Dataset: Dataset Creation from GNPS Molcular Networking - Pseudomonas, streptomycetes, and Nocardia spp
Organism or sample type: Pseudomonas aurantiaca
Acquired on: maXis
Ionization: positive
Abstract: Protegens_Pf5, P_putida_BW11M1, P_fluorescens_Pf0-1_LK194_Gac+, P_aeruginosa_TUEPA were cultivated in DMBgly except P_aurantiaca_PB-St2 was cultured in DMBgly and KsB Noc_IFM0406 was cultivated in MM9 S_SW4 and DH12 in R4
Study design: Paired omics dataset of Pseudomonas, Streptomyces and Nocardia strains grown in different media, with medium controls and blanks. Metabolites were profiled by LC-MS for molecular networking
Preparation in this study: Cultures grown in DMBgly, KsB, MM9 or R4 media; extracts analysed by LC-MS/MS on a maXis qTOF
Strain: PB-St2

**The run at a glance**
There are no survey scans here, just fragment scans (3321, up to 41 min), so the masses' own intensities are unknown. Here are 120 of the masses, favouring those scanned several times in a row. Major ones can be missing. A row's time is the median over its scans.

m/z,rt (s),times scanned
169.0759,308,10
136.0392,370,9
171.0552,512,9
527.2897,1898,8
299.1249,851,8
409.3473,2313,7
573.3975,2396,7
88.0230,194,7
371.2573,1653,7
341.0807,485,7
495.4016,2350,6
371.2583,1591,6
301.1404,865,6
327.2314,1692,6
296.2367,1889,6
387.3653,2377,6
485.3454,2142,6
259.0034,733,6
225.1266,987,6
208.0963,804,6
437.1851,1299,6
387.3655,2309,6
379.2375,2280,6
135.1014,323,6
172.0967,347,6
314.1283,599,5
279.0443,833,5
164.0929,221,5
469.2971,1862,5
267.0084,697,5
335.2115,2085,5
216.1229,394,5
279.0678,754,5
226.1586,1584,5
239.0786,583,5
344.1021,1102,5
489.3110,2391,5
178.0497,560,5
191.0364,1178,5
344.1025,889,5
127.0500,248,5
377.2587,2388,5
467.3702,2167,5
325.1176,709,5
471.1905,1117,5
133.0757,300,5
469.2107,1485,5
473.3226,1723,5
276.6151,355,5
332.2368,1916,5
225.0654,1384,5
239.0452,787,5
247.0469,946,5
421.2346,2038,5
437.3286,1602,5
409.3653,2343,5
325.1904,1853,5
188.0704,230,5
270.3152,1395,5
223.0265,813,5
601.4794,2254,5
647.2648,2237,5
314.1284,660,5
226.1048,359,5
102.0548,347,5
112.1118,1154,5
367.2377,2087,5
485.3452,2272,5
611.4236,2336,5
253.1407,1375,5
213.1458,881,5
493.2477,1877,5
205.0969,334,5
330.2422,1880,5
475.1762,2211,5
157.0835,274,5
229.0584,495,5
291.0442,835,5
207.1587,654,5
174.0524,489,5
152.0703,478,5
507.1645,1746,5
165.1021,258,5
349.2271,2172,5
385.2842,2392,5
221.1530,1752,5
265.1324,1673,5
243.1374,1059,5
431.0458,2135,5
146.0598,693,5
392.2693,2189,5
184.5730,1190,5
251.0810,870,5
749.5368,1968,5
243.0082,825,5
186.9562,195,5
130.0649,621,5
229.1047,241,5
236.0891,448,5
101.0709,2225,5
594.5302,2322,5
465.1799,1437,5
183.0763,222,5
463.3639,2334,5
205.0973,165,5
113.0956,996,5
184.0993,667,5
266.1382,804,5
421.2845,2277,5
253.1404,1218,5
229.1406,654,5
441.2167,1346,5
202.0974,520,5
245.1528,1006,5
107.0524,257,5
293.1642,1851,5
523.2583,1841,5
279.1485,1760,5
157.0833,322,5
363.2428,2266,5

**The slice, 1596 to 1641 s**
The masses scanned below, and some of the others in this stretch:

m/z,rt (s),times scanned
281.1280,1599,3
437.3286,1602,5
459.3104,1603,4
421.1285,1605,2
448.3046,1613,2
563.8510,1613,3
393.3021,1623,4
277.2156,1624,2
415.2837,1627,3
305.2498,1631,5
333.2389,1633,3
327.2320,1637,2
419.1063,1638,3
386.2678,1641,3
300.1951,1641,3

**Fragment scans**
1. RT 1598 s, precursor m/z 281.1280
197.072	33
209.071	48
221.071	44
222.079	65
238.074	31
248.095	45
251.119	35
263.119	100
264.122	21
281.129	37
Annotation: Ion C17H17N2O2+, likely [M+H]+ of C17H16N2O2; structure open.
Annotated peaks:
  197.072 C12H9N2O+ loss of C5H8O
  209.071 C13H9N2O+ loss of C4H8O
  221.071 C14H9N2O+ loss of C3H8O
  222.079 C14H10N2O+•
  238.074 C14H10N2O2+•
  248.095 C16H12N2O+•
  251.119 C16H15N2O+ loss of CH2O
  263.119 C17H15N2O+ loss of H2O
  281.129 C17H17N2O2+ precursor

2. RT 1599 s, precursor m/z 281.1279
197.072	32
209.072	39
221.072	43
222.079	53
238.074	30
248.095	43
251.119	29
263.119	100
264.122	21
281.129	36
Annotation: Ion C17H17N2O2+, likely [M+H]+ of C17H16N2O2; structure open.
Annotated peaks:
  197.072 C12H9N2O+ loss of C5H8O
  209.072 C13H9N2O+ loss of C4H8O
  221.072 C14H9N2O+ loss of C3H8O
  222.079 C14H10N2O+•
  238.074 C14H10N2O2+•
  248.095 C16H12N2O+•
  251.119 C16H15N2O+ loss of CH2O
  263.119 C17H15N2O+ loss of H2O
  281.129 C17H17N2O2+ precursor

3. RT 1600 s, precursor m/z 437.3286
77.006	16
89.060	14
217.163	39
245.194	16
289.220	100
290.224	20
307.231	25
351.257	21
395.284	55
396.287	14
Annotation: Tentative composition C23H49O5S+. Another ion of the same compound would help confirm this.
Annotated peaks:
  77.006 C2H5OS+
  217.163 C12H25OS+
  245.194 C14H29OS+
  289.220 C16H33O2S+
  307.231 C16H35O3S+
  351.257 C18H39O4S+ loss of C5H10O
  395.284 C20H43O5S+ loss of C3H6

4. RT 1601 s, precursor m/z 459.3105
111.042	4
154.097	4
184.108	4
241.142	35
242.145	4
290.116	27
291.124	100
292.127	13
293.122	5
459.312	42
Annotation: Ion C23H48NaO5S+, likely [M+Na]+ of C23H48O5S; structure open.
Structure candidates for C23H48O5S [M+Na]+, most likely first:
  CCCCCCCCCCCCS(=O)CCOCCOCCOCCOCCC (in silico) (0.16)
  something else (0.84)
Annotated peaks:
  111.042 C4H8NaO2+
  241.142 C11H22NaO4+
  291.124 C11H24NaO5S+
  459.312 C23H48NaO5S+ precursor

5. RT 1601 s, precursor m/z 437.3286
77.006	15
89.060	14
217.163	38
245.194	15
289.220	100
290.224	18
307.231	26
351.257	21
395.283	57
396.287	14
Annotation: Elutes with scan 4, and the two masses fit one molecule, C23H48O5S, as [M+Na]+ there and [M+H]+ here. So this ion is probably C23H49O5S+.
Annotated peaks:
  77.006 C2H5OS+
  217.163 C12H25OS+
  245.194 C14H29OS+
  289.220 C16H33O2S+
  307.231 C16H35O3S+
  351.257 C18H39O4S+ loss of C5H10O
  395.283 C20H43O5S+ loss of C3H6

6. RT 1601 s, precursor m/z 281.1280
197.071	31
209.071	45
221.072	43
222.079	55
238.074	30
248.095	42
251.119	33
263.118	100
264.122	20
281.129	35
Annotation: Ion C17H17N2O2+, likely [M+H]+ of C17H16N2O2; structure open.
Annotated peaks:
  197.071 C12H9N2O+ loss of C5H8O
  209.071 C13H9N2O+ loss of C4H8O
  221.072 C14H9N2O+ loss of C3H8O
  222.079 C14H10N2O+•
  238.074 C14H10N2O2+•
  248.095 C16H12N2O+•
  251.119 C16H15N2O+ loss of CH2O
  263.118 C17H15N2O+ loss of H2O
  281.129 C17H17N2O2+ precursor

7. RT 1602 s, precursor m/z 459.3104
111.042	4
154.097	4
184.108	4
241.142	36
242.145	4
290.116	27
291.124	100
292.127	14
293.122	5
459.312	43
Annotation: Ion C23H48NaO5S+, likely [M+Na]+ of C23H48O5S; structure open.
Structure candidates for C23H48O5S [M+Na]+, most likely first:
  CCCCCCCCCCCCS(=O)CCOCCOCCOCCOCCC (in silico) (0.16)
  something else (0.84)
Annotated peaks:
  111.042 C4H8NaO2+
  241.142 C11H22NaO4+
  291.124 C11H24NaO5S+
  459.312 C23H48NaO5S+ precursor

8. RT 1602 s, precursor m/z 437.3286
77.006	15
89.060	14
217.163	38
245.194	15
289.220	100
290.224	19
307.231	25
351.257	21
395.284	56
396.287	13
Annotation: Comes out with scan 4, and together they fit one molecule, C23H48O5S, as [M+Na]+ there and [M+H]+ here. That would make the ion C23H49O5S+.
Annotated peaks:
  77.006 C2H5OS+
  217.163 C12H25OS+
  245.194 C14H29OS+
  289.220 C16H33O2S+
  307.231 C16H35O3S+
  351.257 C18H39O4S+ loss of C5H10O
  395.284 C20H43O5S+ loss of C3H6

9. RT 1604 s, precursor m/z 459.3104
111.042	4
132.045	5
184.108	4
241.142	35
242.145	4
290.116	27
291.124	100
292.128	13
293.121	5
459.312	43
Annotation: Ion C23H48NaO5S+, likely [M+Na]+ of C23H48O5S; structure open.
Structure candidates for C23H48O5S [M+Na]+, most likely first:
  CCCCCCCCCCCCS(=O)CCOCCOCCOCCOCCC (in silico) (0.16)
  something else (0.84)
Annotated peaks:
  111.042 C4H8NaO2+
  241.142 C11H22NaO4+
  291.124 C11H24NaO5S+
  459.312 C23H48NaO5S+ precursor

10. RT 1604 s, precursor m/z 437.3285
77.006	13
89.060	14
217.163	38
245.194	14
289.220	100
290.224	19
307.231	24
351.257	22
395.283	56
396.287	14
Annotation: Elutes with scan 4, and the two masses fit one molecule, C23H48O5S, as [M+Na]+ there and [M+H]+ here. That would make the ion C23H49O5S+.
Annotated peaks:
  77.006 C2H5OS+
  217.163 C12H25OS+
  245.194 C14H29OS+
  289.220 C16H33O2S+
  307.231 C16H35O3S+
  351.257 C18H39O4S+ loss of C5H10O
  395.283 C20H43O5S+ loss of C3H6

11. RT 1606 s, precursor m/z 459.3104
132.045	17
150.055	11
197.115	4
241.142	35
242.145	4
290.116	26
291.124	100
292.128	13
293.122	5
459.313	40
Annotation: Ion C23H48NaO5S+, likely [M+Na]+ of C23H48O5S; structure open.
Structure candidates for C23H48O5S [M+Na]+, most likely first:
  CCCCCCCCCCCCS(=O)CCOCCOCCOCCOCCC (in silico) (0.16)
  something else (0.84)
Annotated peaks:
  197.115 C9H18NaO3+
  241.142 C11H22NaO4+
  291.124 C11H24NaO5S+
  459.313 C23H48NaO5S+ precursor

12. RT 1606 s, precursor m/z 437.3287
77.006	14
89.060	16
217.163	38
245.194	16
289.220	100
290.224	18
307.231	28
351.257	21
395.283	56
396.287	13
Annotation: Appears at about the same time as scan 4, and together they fit one molecule, C23H48O5S, as [M+Na]+ there and [M+H]+ here. That would make the ion C23H49O5S+.
Annotated peaks:
  77.006 C2H5OS+
  217.163 C12H25OS+
  245.194 C14H29OS+
  289.220 C16H33O2S+
  307.231 C16H35O3S+
  351.257 C18H39O4S+ loss of C5H10O
  395.283 C20H43O5S+ loss of C3H6

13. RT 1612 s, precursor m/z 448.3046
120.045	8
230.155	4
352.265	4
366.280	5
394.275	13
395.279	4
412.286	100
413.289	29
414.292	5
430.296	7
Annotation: Ion C26H42NO5+, likely [M+H]+ of C26H41NO5; structure open.
Annotated peaks:
  120.045 C7H6NO+
  366.280 C25H36NO+
  394.275 C26H36NO2+ loss of 3 H2O
  412.286 C26H38NO3+ loss of 2 H2O
  430.296 C26H40NO4+ loss of H2O

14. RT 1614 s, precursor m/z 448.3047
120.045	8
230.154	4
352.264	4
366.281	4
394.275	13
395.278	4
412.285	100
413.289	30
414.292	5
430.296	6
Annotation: Composition C26H42NO5+; not identified further.
Annotated peaks:
  120.045 C7H6NO+
  230.154 C15H20NO+
  352.264 C24H34NO+
  366.281 C25H36NO+
  394.275 C26H36NO2+ loss of 3 H2O
  412.285 C26H38NO3+ loss of 2 H2O
  430.296 C26H40NO4+ loss of H2O

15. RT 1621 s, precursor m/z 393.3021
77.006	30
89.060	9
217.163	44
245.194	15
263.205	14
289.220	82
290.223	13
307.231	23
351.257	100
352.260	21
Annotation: Precursor loses C3H6 to 351.257. Small ions: 89.060 C4H9O2+. Tentative formulas, best first: C21H45O4S+, score 0.14.

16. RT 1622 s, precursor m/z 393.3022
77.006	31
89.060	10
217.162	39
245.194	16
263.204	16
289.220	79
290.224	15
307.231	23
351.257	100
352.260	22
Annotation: Precursor loses C3H6 to 351.257. Small ions: 89.060 C4H9O2+. Tentative formulas, best first: C21H45O4S+, score 0.08.

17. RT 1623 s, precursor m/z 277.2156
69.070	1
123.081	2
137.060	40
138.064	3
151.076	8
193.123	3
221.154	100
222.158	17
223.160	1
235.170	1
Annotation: Ion C18H29O2+, likely [M+H]+ of C18H28O2; structure open.
Structure candidates for C18H28O2 [M+H]+, most likely first:
  CCCCCCc1cc(O)c(CC=C(C)C)c(OC)c1 (in silico) (0.10)
  7-hexyl-2,2,4-trimethyl-3,4-dihydrochromen-6-ol, CCCCCCc1cc2c(cc1O)C(C)CC(C)(C)O2 (0.07)
  something else (0.83)
Annotated peaks:
  137.060 C8H9O2+
  151.076 C9H11O2+
  221.154 C14H21O2+ loss of C4H8

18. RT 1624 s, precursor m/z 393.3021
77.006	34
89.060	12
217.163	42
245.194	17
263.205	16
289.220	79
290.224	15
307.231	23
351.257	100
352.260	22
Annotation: Precursor loses C3H6 to 351.257. Small ions: 89.060 C4H9O2+. Tentative formulas, best first: C21H45O4S+, score 0.22.

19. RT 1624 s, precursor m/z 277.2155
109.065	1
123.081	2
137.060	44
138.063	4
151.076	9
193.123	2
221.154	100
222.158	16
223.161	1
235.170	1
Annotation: Ion C18H29O2+, likely [M+H]+ of C18H28O2; structure open.
Structure candidates for C18H28O2 [M+H]+, most likely first:
  CCCCCCc1cc(O)c(CC=C(C)C)c(OC)c1 (in silico) (0.10)
  7-hexyl-2,2,4-trimethyl-3,4-dihydrochromen-6-ol, CCCCCCc1cc2c(cc1O)C(C)CC(C)(C)O2 (0.07)
  something else (0.83)
Annotated peaks:
  137.060 C8H9O2+
  151.076 C9H11O2+
  221.154 C14H21O2+ loss of C4H8

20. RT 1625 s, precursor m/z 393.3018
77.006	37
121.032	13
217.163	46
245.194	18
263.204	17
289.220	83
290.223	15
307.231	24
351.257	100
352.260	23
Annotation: Precursor loses C3H6 to 351.257. Tentative formulas, best first: C21H45O4S+, score 0.18.

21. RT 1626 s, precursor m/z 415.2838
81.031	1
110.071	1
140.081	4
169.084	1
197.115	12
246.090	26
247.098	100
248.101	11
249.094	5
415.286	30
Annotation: Tentative composition C21H44NaO4S+.
Annotated peaks:
  197.115 C9H18NaO3+
  247.098 C9H20NaO4S+
  415.286 C21H44NaO4S+ precursor

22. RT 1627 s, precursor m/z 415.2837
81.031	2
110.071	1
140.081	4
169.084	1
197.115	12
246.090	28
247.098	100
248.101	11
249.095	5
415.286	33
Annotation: Tentative composition C21H44NaO4S+.
Annotated peaks:
  197.115 C9H18NaO3+
  247.098 C9H20NaO4S+
  415.286 C21H44NaO4S+ precursor

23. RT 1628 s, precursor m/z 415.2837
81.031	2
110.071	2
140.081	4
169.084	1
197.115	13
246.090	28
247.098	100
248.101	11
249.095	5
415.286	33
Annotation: Tentative composition C21H44NaO4S+.
Annotated peaks:
  197.115 C9H18NaO3+
  247.098 C9H20NaO4S+
  415.286 C21H44NaO4S+ precursor

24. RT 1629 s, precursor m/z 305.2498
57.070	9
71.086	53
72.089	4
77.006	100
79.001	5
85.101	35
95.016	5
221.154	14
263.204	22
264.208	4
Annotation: Ion C17H37O2S+, likely [M+H]+ of C17H36O2S; structure open.
Structure candidates for C17H36O2S [M+H]+, most likely first:
  CCCCCCCCCCCCS(=O)CCOC(C)C (in silico) (0.16)
  something else (0.84)
Annotated peaks:
  57.070 C4H9+
  71.086 C5H11+
  77.006 C2H5OS+
  85.101 C6H13+
  95.016 C2H7O2S+
  263.204 C14H31O2S+ loss of C3H6

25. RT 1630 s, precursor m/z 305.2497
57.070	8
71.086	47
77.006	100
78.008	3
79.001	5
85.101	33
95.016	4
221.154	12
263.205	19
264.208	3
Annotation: Ion C17H37O2S+, likely [M+H]+ of C17H36O2S; structure open.
Structure candidates for C17H36O2S [M+H]+, most likely first:
  CCCCCCCCCCCCS(=O)CCOC(C)C (in silico) (0.16)
  something else (0.84)
Annotated peaks:
  57.070 C4H9+
  71.086 C5H11+
  77.006 C2H5OS+
  85.101 C6H13+
  263.205 C14H31O2S+ loss of C3H6

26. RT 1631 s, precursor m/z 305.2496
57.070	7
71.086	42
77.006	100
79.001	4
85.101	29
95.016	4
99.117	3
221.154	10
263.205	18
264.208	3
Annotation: Ion C17H37O2S+, likely [M+H]+ of C17H36O2S; structure open.
Structure candidates for C17H36O2S [M+H]+, most likely first:
  CCCCCCCCCCCCS(=O)CCOC(C)C (in silico) (0.16)
  something else (0.84)
Annotated peaks:
  57.070 C4H9+
  71.086 C5H11+
  77.006 C2H5OS+
  85.101 C6H13+
  263.205 C14H31O2S+ loss of C3H6

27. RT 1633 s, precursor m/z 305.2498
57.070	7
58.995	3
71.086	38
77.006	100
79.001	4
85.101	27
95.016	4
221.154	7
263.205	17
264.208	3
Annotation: Ion C17H37O2S+, likely [M+H]+ of C17H36O2S; structure open.
Structure candidates for C17H36O2S [M+H]+, most likely first:
  CCCCCCCCCCCCS(=O)CCOC(C)C (in silico) (0.16)
  something else (0.84)
Annotated peaks:
  57.070 C4H9+
  71.086 C5H11+
  77.006 C2H5OS+
  85.101 C6H13+
  263.205 C14H31O2S+ loss of C3H6

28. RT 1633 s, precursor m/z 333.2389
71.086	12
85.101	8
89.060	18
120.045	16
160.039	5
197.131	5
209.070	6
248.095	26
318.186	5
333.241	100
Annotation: Small ions: 89.060 C4H9O2+, 85.101 C6H13+, 71.086 C5H11+. Commonly read as 89.060 (polyethylene glycol unit), though other structures fit.

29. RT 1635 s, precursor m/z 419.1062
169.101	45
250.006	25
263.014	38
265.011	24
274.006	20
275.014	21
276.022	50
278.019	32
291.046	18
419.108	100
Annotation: Reads as metal adduct ion.

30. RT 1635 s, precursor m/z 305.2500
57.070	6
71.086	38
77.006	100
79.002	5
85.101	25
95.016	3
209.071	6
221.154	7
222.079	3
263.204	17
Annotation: Ion C17H37O2S+, likely [M+H]+ of C17H36O2S; structure open.
Structure candidates for C17H36O2S [M+H]+, most likely first:
  CCCCCCCCCCCCS(=O)CCOC(C)C (in silico) (0.16)
  something else (0.84)
Annotated peaks:
  57.070 C4H9+
  71.086 C5H11+
  77.006 C2H5OS+
  85.101 C6H13+
  263.204 C14H31O2S+ loss of C3H6

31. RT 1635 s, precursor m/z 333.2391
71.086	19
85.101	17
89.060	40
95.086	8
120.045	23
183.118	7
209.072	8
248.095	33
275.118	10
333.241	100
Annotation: Small ions: 95.086 C7H11+, 89.060 C4H9O2+, 85.101 C6H13+, 71.086 C5H11+. Commonly read as 89.060 (polyethylene glycol unit), though other structures fit.

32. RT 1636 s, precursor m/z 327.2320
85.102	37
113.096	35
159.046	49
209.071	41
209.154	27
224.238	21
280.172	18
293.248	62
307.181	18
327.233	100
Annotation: Tentative composition C17H36NaO2S+. This scan alone may not settle the call.

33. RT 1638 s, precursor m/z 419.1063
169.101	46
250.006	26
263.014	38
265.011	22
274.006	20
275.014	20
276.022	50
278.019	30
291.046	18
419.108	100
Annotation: Reads as metal adduct ion.

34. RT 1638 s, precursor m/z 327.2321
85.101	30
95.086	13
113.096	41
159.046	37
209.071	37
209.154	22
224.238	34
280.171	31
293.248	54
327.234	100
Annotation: Tentative composition C17H36NaO2S+. This scan alone may not settle the call.

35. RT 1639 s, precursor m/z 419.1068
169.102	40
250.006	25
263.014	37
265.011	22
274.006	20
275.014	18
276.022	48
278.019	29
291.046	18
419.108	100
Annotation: Reads as metal adduct ion.

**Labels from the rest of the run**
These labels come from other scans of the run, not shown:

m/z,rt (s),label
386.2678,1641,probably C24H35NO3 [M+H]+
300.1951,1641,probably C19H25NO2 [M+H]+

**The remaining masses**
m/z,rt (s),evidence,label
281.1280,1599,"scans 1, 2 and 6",probably C17H16N2O2 [M+H]+
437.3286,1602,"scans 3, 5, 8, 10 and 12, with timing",probably [M+H]+ of the molecule that gives 459.3104 (C23H48O5S)
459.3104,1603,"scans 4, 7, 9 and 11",probably C23H48O5S [M+Na]+
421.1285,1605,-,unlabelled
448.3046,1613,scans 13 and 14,probably C26H41NO5 [M+H]+
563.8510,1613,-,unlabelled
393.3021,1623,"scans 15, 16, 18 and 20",unlabelled
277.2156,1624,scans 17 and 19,probably C18H28O2 [M+H]+
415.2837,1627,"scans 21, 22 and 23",tentatively C21H44NaO4S+
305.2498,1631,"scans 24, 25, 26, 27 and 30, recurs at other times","probably C17H36O2S [M+H]+ (perhaps background, or a peak's tail)"
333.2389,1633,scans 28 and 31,unlabelled
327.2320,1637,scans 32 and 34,tentatively C17H36NaO2S+
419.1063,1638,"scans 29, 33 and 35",probably a metal adduct ion

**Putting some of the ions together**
- At 1603 s, 2 masses probably come from one molecule, C23H48O5S: 459.3104 [M+Na]+ and 437.3286 [M+H]+.